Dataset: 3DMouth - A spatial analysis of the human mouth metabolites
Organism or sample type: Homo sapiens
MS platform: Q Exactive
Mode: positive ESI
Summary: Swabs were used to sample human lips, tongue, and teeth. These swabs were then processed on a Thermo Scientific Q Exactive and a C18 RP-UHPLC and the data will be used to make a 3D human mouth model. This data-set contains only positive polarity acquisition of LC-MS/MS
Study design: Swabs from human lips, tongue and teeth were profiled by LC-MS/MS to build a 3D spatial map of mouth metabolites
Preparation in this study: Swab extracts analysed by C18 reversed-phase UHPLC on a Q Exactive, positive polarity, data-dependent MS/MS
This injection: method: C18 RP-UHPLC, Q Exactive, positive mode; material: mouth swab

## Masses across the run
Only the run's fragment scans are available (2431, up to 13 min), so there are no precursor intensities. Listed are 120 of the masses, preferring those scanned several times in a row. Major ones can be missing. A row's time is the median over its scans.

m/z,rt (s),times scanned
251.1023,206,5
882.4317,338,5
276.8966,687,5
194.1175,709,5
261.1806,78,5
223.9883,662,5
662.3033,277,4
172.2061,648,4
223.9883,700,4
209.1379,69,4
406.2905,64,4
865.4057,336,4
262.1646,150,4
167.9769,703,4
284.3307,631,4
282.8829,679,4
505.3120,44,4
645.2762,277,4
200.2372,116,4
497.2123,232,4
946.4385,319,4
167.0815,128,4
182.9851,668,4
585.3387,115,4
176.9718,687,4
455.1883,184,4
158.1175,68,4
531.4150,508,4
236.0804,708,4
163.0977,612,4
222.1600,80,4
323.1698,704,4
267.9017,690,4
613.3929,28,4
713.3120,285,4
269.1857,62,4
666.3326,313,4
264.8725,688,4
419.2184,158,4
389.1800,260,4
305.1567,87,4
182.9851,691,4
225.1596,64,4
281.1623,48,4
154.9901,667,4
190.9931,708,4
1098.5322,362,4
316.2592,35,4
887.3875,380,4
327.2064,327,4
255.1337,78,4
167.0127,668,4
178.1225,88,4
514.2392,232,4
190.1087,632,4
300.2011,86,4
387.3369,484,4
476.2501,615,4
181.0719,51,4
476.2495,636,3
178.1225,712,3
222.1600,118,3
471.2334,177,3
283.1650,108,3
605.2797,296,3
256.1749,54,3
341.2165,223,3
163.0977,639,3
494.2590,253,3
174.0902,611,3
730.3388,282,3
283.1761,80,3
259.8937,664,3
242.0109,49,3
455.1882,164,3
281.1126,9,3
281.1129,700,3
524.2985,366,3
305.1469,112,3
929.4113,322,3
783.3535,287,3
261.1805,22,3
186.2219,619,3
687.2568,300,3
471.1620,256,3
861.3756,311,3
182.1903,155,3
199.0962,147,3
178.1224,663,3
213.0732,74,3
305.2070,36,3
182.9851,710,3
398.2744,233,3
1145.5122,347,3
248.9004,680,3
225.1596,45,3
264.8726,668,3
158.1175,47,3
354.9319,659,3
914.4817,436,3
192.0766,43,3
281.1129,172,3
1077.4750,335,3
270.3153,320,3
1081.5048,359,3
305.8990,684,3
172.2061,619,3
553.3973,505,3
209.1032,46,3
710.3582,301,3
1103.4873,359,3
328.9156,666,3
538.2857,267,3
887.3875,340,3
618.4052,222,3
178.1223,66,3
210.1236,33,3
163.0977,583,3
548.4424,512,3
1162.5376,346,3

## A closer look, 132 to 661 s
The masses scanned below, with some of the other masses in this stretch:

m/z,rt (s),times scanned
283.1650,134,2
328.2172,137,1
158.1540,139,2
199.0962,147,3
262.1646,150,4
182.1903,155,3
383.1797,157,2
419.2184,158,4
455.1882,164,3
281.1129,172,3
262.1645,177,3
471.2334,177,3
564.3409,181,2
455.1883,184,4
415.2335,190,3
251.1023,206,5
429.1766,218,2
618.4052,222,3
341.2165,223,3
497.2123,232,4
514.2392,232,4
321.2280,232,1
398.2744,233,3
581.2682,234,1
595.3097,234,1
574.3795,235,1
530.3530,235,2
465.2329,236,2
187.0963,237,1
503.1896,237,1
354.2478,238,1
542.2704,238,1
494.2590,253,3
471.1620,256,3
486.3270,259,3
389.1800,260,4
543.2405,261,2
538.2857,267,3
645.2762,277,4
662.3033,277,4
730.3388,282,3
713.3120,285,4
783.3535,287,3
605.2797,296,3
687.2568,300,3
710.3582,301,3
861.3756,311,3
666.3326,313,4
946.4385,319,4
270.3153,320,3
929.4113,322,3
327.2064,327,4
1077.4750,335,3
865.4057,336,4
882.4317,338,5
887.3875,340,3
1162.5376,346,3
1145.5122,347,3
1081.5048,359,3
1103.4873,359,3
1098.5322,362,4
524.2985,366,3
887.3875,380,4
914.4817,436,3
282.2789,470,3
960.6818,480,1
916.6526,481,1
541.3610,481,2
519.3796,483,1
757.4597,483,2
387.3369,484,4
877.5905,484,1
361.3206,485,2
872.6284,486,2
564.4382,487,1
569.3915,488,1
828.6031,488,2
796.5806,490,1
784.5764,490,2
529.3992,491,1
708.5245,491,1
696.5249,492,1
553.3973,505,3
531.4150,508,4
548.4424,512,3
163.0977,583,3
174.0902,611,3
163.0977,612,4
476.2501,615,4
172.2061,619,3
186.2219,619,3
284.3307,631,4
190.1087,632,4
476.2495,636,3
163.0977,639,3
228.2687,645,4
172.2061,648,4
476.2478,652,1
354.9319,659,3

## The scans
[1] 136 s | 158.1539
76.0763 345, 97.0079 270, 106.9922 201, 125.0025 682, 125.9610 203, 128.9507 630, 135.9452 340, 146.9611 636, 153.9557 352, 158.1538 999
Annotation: C9H20NO+; most likely C9H19NO as [M+H]+. No structure assigned. Much of the strong signal is not assigned to this ion.

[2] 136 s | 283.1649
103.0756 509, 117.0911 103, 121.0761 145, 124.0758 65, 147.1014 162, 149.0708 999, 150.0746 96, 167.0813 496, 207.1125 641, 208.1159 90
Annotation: Ion formula probably C14H23N2O4+. Confidence 0.81. Likely class: Benzene and substituted derivatives.
Peaks: 103.0756 C5H11O2+ | 117.0911 C6H13O2+ | 121.0761 C7H9N2+ | 124.0758 C7H10NO+ | 147.1014 C7H15O3+ | 149.0708 C8H9N2O+ | 167.0813 C8H11N2O2+ | 207.1125 C11H15N2O2+ (C3H8O2 lost)

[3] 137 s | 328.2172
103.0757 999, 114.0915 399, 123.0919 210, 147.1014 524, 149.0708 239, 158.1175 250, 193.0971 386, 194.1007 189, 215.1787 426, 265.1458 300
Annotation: Unassigned.

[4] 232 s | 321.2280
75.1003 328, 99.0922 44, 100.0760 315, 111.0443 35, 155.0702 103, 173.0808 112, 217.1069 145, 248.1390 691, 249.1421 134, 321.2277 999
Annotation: [M+H]+ of C17H28N4O2; a weak lead is CCN(CC)C(=O)Nc1ccc(C)c(NC(=O)N(CC)CC)c1 or something close to it. Confidence 0.51.
Structure candidates for C17H28N4O2 [M+H]+, most likely first: CCN(CC)C(=O)Nc1ccc(C)c(NC(=O)N(CC)CC)c1 (31%) | CCN(CC)C(=O)Nc1cccc(NC(=O)N(CC)CC)c1C (4%) | none of these (65%)
Peaks: 99.0922 C5H11N2+ | 100.0760 C5H10NO+ | 111.0443 C6H7O2+ | 173.0808 C9H9N4+ | 248.1390 C13H18N3O2+ (C4H11N lost) | 321.2277 C17H29N4O2+ (precursor)

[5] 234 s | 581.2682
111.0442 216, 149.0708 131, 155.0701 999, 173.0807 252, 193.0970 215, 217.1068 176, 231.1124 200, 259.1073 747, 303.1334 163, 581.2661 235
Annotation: Formula candidates: C28H41N2O11+ 0.17.

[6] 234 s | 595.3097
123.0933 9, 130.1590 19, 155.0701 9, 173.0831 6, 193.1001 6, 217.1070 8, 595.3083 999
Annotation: C26H52KO12+; most likely C26H52O12 as [M+K]+. No structure assigned. Confidence 0.91. Likely class: Organooxygen compounds. Another ion of the same compound would help confirm this.
Peaks: 173.0831 C8H13O4+ | 217.1070 C10H17O5+ | 595.3083 C26H52KO12+ (precursor)

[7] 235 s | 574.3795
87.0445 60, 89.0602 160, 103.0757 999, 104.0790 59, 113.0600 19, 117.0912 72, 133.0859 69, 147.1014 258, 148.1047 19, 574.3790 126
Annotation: Elutes with scan 6, and the two masses fit one molecule, C26H52O12, as [M+K]+ there and [M+NH4]+ here. [M+NH4]+ of C26H52O12; best candidate, uncertain: C=CCOCCOCCOCCOCCOCCOCCOCCOCCOCCOCCOCCOC. Confidence 0.50. Likely class: Organooxygen compounds.
Structure candidates for C26H52O12 [M+NH4]+, most likely first: C=CCOCCOCCOCCOCCOCCOCCOCCOCCOCCOCCOCCOC (50%) | COCCOCCOCCOCCOCCOCCOCCOCCOCCOCCOC1CCCCO1 (6%) | COCCOCCOCCOCCOCCOCCOCCOCCOCCOCCC(=O)OC(C)(C)C (5%) | none of these (39%)
Peaks: 87.0445 C4H7O2+ | 89.0602 C4H9O2+ | 103.0757 C5H11O2+ | 117.0912 C6H13O2+ | 133.0859 C6H13O3+ | 147.1014 C7H15O3+ | 574.3790 C26H56NO12+ (precursor)

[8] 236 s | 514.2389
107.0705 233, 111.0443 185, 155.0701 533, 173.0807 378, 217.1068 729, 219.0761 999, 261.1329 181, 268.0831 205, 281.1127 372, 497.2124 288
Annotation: Ion formula probably C23H36N3O10+. Confidence 0.53.
Peaks: 107.0705 C4H11O3+ | 111.0443 C6H7O2+ | 173.0807 C8H13O4+ | 217.1068 C10H17O5+ | 219.0761 C11H11N2O3+ | 261.1329 C12H21O6+ | 268.0831 C12H14NO6+ | 281.1127 C13H17N2O5+ | 497.2124 C23H33N2O10+ (NH3 lost)

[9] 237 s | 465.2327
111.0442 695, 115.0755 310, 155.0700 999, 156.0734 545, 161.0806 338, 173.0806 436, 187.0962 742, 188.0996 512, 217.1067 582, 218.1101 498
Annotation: C21H37O11+; most likely C21H36O11 as [M+H]+. No structure assigned. Confidence 0.90. Likely class: Carboxylic acids and derivatives.
Peaks: 111.0442 C6H7O2+ | 115.0755 C6H11O2+ | 161.0806 C7H13O4+ | 173.0806 C8H13O4+ | 187.0962 C9H15O4+ | 217.1067 C10H17O5+

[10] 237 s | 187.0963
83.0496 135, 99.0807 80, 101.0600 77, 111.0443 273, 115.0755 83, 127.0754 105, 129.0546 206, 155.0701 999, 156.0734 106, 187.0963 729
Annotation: C9H15O4+; most likely C9H14O4 as [M+H]+. No structure assigned. Confidence 0.75.
Peaks: 83.0496 C5H7O+ | 99.0807 C6H11O+ (C3H4O3 lost) | 101.0600 C5H9O2+ (C4H6O2 lost) | 111.0443 C6H7O2+ (C3H8O2 lost) | 115.0755 C6H11O2+ (C3H4O2 lost) | 127.0754 C7H11O2+ (C2H4O2 lost) | 129.0546 C6H9O3+ (C3H6O lost) | 187.0963 C9H15O4+ (precursor)

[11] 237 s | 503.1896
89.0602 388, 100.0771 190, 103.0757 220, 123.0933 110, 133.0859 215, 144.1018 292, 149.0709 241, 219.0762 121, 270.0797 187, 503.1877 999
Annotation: Comes out with scan 9, and together they fit one molecule, C21H36O11, as [M+H]+ there and [M+K]+ here. That would make the ion C21H36KO11+.

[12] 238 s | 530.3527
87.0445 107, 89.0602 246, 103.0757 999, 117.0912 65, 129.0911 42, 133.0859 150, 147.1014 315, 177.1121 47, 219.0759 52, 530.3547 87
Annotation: [M+NH4]+ of C24H48O11; best candidate, uncertain: C=CCOCCOCCOCCOCCOCCOCCOCCOCCOCCOCCOC. Confidence 0.54. Likely class: Organooxygen compounds.
Structure candidates for C24H48O11 [M+NH4]+, most likely first: C=CCOCCOCCOCCOCCOCCOCCOCCOCCOCCOCCOC (54%) | C=COCCCOCCOCCOCCOCCOCCOCCOCCOCCOCCOC (3%) | none of these (43%)
Peaks: 87.0445 C4H7O2+ | 89.0602 C4H9O2+ | 103.0757 C5H11O2+ | 117.0912 C6H13O2+ | 129.0911 C7H13O2+ | 133.0859 C6H13O3+ | 147.1014 C7H15O3+ | 177.1121 C8H17O4+ | 530.3547 C24H52NO11+ (precursor)

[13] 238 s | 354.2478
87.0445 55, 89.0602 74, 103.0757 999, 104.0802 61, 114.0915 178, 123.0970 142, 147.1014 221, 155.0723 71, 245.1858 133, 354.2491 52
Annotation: C16H36NO7+; most likely C16H32O7 as [M+NH4]+. No structure assigned. Confidence 0.80. Likely class: Organooxygen compounds. A better scan would help confirm this.
Peaks: 87.0445 C4H7O2+ | 89.0602 C4H9O2+ | 103.0757 C5H11O2+ | 147.1014 C7H15O3+ | 354.2491 C16H36NO7+ (precursor)

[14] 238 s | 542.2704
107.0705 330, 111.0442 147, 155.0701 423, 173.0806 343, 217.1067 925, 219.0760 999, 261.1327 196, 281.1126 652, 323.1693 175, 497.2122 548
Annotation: Mass differences fit C2H7N to 497.2122. Small ions: 107.0705 C4H11O3+.

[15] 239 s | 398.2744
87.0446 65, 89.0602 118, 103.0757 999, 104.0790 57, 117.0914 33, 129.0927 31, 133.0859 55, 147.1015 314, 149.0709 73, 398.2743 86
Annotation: [M+NH4]+ of C18H36O8; best candidate, uncertain: C=CCOCCOCCOCCOCCOCCOCCOCCOC. Confidence 0.66. Likely class: Organooxygen compounds.
Structure candidates for C18H36O8 [M+NH4]+, most likely first: C=CCOCCOCCOCCOCCOCCOCCOCCOC (66%) | none of these (34%)
Peaks: 87.0446 C4H7O2+ | 89.0602 C4H9O2+ | 103.0757 C5H11O2+ | 133.0859 C6H13O3+ | 147.1015 C7H15O3+ | 398.2743 C18H40NO8+ (precursor)

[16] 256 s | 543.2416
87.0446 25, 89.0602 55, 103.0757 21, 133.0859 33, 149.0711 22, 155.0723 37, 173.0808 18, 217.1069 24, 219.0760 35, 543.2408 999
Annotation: C24H40NaO12+; most likely C24H40O12 as [M+Na]+. No structure assigned. Confidence 0.84. Likely class: Carboxylic acids and derivatives. Another ion of the same compound would help confirm this.
Peaks: 87.0446 C4H7O2+ | 89.0602 C4H9O2+ | 103.0757 C5H11O2+ | 133.0859 C6H13O3+ | 173.0808 C8H13O4+ | 543.2408 C24H40NaO12+ (precursor)

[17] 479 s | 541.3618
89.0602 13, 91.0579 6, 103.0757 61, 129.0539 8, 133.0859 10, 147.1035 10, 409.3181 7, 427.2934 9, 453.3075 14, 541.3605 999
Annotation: Mass differences fit C5H8O4 to 409.3181. Small ions: 89.0602 C4H9O2+. Formula candidates: C26H53O11+ 0.19.

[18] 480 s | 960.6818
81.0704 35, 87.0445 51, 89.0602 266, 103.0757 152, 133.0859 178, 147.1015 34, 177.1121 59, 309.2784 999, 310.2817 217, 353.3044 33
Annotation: Small ions: 89.0602 C4H9O2+, 87.0445 C4H7O2+.

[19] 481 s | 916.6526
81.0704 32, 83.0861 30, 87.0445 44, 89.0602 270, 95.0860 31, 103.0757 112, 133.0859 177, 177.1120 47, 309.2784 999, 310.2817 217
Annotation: [M+NH4]+ of C46H90O16; probably CCCCCCCCC=CCCCCCCCC(=O)OCCOCCOCCOCCOCCOCCOCCOCCOCCOCCOCCOCCOCCOCCO or a near isomer. Confidence 0.73.
Peaks: 87.0445 C4H7O2+ | 89.0602 C4H9O2+ | 103.0757 C5H11O2+ | 133.0859 C6H13O3+ | 177.1120 C8H17O4+ | 309.2784 C20H37O2+

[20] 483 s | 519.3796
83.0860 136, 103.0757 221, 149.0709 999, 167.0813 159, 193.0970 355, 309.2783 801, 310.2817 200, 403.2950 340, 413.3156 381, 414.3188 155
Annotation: Small ions: 83.0860 C6H11+. Formula candidates: C30H51N2O5+ 0.34.

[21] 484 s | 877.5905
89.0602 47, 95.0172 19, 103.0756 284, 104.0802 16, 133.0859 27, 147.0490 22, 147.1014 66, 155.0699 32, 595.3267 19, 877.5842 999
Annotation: C44H86NaO15+; most likely C44H86O15 as [M+Na]+. No structure assigned. Another ion of the same compound would help confirm this. Confidence 0.77.
Peaks: 89.0602 C4H9O2+ | 103.0756 C5H11O2+ | 133.0859 C6H13O3+ | 147.1014 C7H15O3+ | 595.3267 C26H52NaO13+ | 877.5842 C44H86NaO15+ (precursor)

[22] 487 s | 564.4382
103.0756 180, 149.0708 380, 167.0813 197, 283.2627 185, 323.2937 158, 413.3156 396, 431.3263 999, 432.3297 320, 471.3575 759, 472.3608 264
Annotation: Ion formula probably C32H58N3O5+. Another ion of the same compound would help confirm this. Confidence 0.66.
Peaks: 103.0756 C5H11O2+ | 149.0708 C8H9N2O+ | 167.0813 C8H11N2O2+ | 283.2627 C18H35O2+ | 323.2937 C21H39O2+ | 431.3263 C26H43N2O3+ | 471.3575 C29H47N2O3+

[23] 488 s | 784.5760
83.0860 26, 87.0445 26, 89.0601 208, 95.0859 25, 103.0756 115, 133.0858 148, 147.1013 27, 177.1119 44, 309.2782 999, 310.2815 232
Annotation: C40H82NO13+; most likely C40H78O13 as [M+NH4]+. No structure assigned. Confidence 0.80.
Structure candidates for C40H78O13 [M+NH4]+, most likely first: CCCCCCCCC=CCCCCCCCC(=O)OCCOCCOCCOCCOCCOCCOCCOCCOCCOCCOCCO (in silico) (11%) | none of these (89%)
Peaks: 89.0601 C4H9O2+ | 103.0756 C5H11O2+ | 133.0858 C6H13O3+ | 177.1119 C8H17O4+ | 309.2782 C20H37O2+

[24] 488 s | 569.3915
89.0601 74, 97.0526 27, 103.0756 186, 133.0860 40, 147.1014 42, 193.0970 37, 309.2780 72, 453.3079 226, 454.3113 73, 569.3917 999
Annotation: Ion formula probably C32H54N2NaO5+. Another ion of the same compound would help confirm this. Confidence 0.82.
Peaks: 103.0756 C5H11O2+ | 147.1014 C7H15O3+ | 453.3079 C26H42N2NaO3+ | 569.3917 C32H54N2NaO5+ (precursor)

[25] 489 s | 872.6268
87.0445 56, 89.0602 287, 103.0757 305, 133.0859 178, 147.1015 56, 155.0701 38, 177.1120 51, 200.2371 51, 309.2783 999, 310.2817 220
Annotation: Elutes with scan 21, and together they fit one molecule, C44H86O15, as [M+Na]+ there and [M+NH4]+ here. The ion is then C44H90NO15+.
Structure candidates for C44H86O15 [M+NH4]+, most likely first: CCCCCCCCC=CCCCCCCCC(=O)OCCOCCOCCOCCOCCOCCOCCOCCOCCOCCOCCOCCOCCO (in silico) (21%) | none of these (79%)
Peaks: 87.0445 C4H7O2+ | 89.0602 C4H9O2+ | 103.0757 C5H11O2+ | 133.0859 C6H13O3+ | 147.1015 C7H15O3+ | 177.1120 C8H17O4+ | 200.2371 C13H30N+ | 309.2783 C20H37O2+

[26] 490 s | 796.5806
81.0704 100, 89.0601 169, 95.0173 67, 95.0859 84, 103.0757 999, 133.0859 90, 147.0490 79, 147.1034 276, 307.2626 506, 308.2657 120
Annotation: Small ions: 89.0601 C4H9O2+, 81.0704 C6H9+.

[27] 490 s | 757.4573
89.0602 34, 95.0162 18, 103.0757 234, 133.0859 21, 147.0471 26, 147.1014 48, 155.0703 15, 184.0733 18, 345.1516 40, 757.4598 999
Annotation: Small ions: 89.0602 C4H9O2+.

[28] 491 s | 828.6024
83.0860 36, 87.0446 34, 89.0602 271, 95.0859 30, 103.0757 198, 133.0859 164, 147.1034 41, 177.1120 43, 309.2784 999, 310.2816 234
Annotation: [M+NH4]+ of C42H82O14; a weak lead is CCCCCCCCC=CCCCCCCCC(=O)OCCOCCOCCOCCOCCOCCOCCOCCOCCOCCOCCOCCO or something close to it. Confidence 0.67.
Peaks: 89.0602 C4H9O2+ | 103.0757 C5H11O2+ | 133.0859 C6H13O3+ | 147.1034 C7H15O3+ | 177.1120 C8H17O4+ | 309.2784 C20H37O2+

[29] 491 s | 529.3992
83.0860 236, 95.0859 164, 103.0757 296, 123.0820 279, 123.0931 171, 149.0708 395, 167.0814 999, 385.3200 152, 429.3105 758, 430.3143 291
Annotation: Ion formula probably C32H53N2O4+. Confidence 0.89.
Peaks: 83.0860 C6H11+ | 95.0859 C7H11+ | 103.0757 C5H11O2+ | 123.0820 C8H11O+ | 123.0931 C7H11N2+ | 149.0708 C8H9N2O+ | 167.0814 C8H11N2O2+ | 385.3200 C25H41N2O+ | 429.3105 C26H41N2O3+

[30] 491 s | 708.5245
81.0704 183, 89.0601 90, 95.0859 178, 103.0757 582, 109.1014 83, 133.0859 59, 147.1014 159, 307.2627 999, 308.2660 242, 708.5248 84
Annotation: C37H74NO11+; most likely C37H70O11 as [M+NH4]+. No structure assigned. Confidence 0.86.
Structure candidates for C37H70O11 [M+NH4]+, most likely first: CCCCCC=CCC=CCCCCCCCC(=O)OCCOCCOCCOCCOCCOCCOCCOCCOCCOC (in silico) (14%) | none of these (86%)
Peaks: 81.0704 C6H9+ | 95.0859 C7H11+ | 103.0757 C5H11O2+ | 109.1014 C8H13+ | 147.1014 C7H15O3+ | 307.2627 C20H35O2+ | 708.5248 C37H74NO11+ (precursor)

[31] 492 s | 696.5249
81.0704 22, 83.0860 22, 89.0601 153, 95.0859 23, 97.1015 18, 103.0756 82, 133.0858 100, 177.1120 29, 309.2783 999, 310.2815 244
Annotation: [M+NH4]+ of C36H70O11; a weak lead is CCCCCCCCC=CCCCCCCCC(=O)OCCOCCOCCOCCOCCOCCOCCOCCOCCO or something close to it. Confidence 0.65. Likely class: Fatty Acyls.
Peaks: 89.0601 C4H9O2+ | 103.0756 C5H11O2+ | 133.0858 C6H13O3+ | 309.2783 C20H37O2+

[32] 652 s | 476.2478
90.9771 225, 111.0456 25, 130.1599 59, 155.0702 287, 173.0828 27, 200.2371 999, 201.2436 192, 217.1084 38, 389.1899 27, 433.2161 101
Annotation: Ion formula probably C22H38NO10+. Another ion of the same compound would help confirm this. Confidence 0.50.
Peaks: 130.1599 C8H20N+ | 200.2371 C13H30N+

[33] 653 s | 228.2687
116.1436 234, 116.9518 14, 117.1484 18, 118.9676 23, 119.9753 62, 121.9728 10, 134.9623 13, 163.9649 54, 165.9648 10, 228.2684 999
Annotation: Composition C15H34N+; not identified further. Confidence 0.98. Likely class: Organonitrogen compounds. A better scan would help confirm this.
Peaks: 116.1436 C7H18N+ | 228.2684 C15H34N+ (precursor)

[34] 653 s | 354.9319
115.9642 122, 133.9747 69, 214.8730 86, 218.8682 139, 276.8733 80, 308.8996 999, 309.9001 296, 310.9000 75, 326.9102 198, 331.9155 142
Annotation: Likely inorganic or metal-containing ion. Confidence 0.80.

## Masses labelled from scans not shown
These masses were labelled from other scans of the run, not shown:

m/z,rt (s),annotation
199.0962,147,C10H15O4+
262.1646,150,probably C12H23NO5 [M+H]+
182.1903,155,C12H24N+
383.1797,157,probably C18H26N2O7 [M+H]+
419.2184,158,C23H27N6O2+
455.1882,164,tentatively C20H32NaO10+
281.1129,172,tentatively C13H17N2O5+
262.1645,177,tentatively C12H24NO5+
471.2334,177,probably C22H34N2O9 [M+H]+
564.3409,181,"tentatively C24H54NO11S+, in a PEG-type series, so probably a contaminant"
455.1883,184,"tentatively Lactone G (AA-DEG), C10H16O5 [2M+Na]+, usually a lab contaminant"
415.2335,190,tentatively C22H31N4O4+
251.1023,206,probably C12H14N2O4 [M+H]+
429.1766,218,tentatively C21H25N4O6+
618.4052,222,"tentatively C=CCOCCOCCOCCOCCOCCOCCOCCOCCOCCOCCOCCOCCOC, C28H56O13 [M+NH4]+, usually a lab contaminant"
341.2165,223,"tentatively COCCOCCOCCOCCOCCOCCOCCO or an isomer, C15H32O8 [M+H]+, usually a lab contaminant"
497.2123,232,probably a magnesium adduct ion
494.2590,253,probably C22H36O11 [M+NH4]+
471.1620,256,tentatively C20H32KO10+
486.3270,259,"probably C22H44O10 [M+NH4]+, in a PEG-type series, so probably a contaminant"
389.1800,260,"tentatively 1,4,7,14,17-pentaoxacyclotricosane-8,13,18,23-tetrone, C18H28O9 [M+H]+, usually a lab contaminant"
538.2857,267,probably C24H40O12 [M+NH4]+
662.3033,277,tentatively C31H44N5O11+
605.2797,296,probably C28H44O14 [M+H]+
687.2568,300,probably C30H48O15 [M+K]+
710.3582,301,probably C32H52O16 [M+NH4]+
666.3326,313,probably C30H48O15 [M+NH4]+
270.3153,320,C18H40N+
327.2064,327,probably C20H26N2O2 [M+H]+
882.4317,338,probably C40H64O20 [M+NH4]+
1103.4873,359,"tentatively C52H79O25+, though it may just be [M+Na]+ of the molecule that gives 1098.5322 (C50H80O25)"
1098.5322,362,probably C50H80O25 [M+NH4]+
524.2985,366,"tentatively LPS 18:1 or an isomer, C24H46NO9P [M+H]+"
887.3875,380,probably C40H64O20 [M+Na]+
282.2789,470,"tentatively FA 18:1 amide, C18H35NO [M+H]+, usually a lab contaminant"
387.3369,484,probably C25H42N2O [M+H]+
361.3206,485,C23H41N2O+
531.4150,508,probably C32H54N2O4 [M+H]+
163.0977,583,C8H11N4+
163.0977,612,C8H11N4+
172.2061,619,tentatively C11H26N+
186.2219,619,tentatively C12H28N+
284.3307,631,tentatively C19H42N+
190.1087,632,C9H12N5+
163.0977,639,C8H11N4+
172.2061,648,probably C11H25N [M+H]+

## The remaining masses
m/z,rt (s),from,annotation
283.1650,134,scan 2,tentatively C14H23N2O4+
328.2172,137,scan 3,unknown
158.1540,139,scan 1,probably C9H19NO [M+H]+ (the spectrum may be mixed)
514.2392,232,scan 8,tentatively C23H36N3O10+
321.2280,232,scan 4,"tentatively CCN(CC)C(=O)Nc1ccc(C)c(NC(=O)N(CC)CC)c1 or an isomer, C17H28N4O2 [M+H]+"
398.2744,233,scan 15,"tentatively C=CCOCCOCCOCCOCCOCCOCCOCCOC, C18H36O8 [M+NH4]+, usually a lab contaminant"
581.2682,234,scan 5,unknown
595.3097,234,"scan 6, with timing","probably [M+K]+ of the molecule that gives 574.3795 (tentatively C=CCOCCOCCOCCOCCOCCOCCOCCOCCOCCOCCOCCOC), usually a lab contaminant"
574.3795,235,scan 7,"tentatively C=CCOCCOCCOCCOCCOCCOCCOCCOCCOCCOCCOCCOC, C26H52O12 [M+NH4]+, usually a lab contaminant"
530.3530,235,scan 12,"tentatively C=CCOCCOCCOCCOCCOCCOCCOCCOCCOCCOCCOC, C24H48O11 [M+NH4]+, usually a lab contaminant"
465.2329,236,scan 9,probably C21H36O11 [M+H]+
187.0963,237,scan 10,probably C9H14O4 [M+H]+
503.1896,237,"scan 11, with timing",probably [M+K]+ of the molecule that gives 465.2329 (C21H36O11)
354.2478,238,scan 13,"probably C16H32O7 [M+NH4]+, in a PEG-type series, so probably a contaminant"
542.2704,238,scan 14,unknown
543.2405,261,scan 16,probably C24H40O12 [M+Na]+
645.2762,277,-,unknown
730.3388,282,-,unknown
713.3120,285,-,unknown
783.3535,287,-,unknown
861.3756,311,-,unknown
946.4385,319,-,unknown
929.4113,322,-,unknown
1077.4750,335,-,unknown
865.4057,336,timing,probably [M+H]+ of the molecule that gives 882.4317 (C40H64O20)
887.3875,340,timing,probably [M+Na]+ of the molecule that gives 882.4317 (C40H64O20)
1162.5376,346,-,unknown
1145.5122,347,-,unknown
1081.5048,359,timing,probably [M+H]+ of the molecule that gives 1098.5322 (C50H80O25)
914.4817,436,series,"probably a PEG-type polymer or detergent, in a series with steps of C2H4O"
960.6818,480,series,"probably a PEG-type polymer or detergent, in a series with steps of C2H4O"
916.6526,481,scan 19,"likely CCCCCCCCC=CCCCCCCCC(=O)OCCOCCOCCOCCOCCOCCOCCOCCOCCOCCOCCOCCOCCOCCO or an isomer, C46H90O16 [M+NH4]+, usually a lab contaminant"
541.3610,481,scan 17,unknown
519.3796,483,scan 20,unknown
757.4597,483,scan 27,unknown
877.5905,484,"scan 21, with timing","probably [M+Na]+ of the molecule that gives 872.6284 (C44H86O15), in a PEG-type series, so probably a contaminant"
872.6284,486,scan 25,"probably C44H86O15 [M+NH4]+, in a PEG-type series, so probably a contaminant"
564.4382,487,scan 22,tentatively C32H58N3O5+
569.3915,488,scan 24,tentatively C32H54N2NaO5+
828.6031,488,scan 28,"tentatively CCCCCCCCC=CCCCCCCCC(=O)OCCOCCOCCOCCOCCOCCOCCOCCOCCOCCOCCOCCO or an isomer, C42H82O14 [M+NH4]+, usually a lab contaminant"
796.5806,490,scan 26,unknown
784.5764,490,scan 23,"probably C40H78O13 [M+NH4]+, in a PEG-type series, so probably a contaminant"
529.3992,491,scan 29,tentatively C32H53N2O4+
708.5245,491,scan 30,probably C37H70O11 [M+NH4]+
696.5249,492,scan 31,"tentatively CCCCCCCCC=CCCCCCCCC(=O)OCCOCCOCCOCCOCCOCCOCCOCCOCCO or an isomer, C36H70O11 [M+NH4]+, usually a lab contaminant"
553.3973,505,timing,probably [M+Na]+ of the molecule that gives 531.4150 (C32H54N2O4)
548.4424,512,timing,probably [M+NH4]+ of the molecule that gives 531.4150 (C32H54N2O4)
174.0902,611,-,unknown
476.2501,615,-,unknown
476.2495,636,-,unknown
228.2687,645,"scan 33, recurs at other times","probably C15H34N+ (perhaps background, or a peak's tail)"
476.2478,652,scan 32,tentatively C22H38NO10+
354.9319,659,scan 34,probably an inorganic or metal-containing ion

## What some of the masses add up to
- At 235 s, 2 masses probably come from one molecule, tentatively C=CCOCCOCCOCCOCCOCCOCCOCCOCCOCCOCCOCCOC (C26H52O12), usually a lab contaminant: 574.3795 [M+NH4]+ and 595.3097 [M+K]+.
- At 236 s, 2 masses probably come from one molecule, C21H36O11: 465.2329 [M+H]+ and 503.1896 [M+K]+.
- At 338 s, 3 masses probably come from one molecule, C40H64O20: 882.4317 [M+NH4]+, 865.4057 [M+H]+ and 887.3875 [M+Na]+.
- At 362 s, 2 masses probably come from one molecule, C50H80O25: 1098.5322 [M+NH4]+ and 1081.5048 [M+H]+.
- At 486 s, 2 masses probably come from one molecule, C44H86O15, in a PEG-type series, so probably a contaminant: 872.6284 [M+NH4]+ and 877.5905 [M+Na]+.
- At 508 s, 3 masses probably come from one molecule, C32H54N2O4: 531.4150 [M+H]+, 553.3973 [M+Na]+ and 548.4424 [M+NH4]+.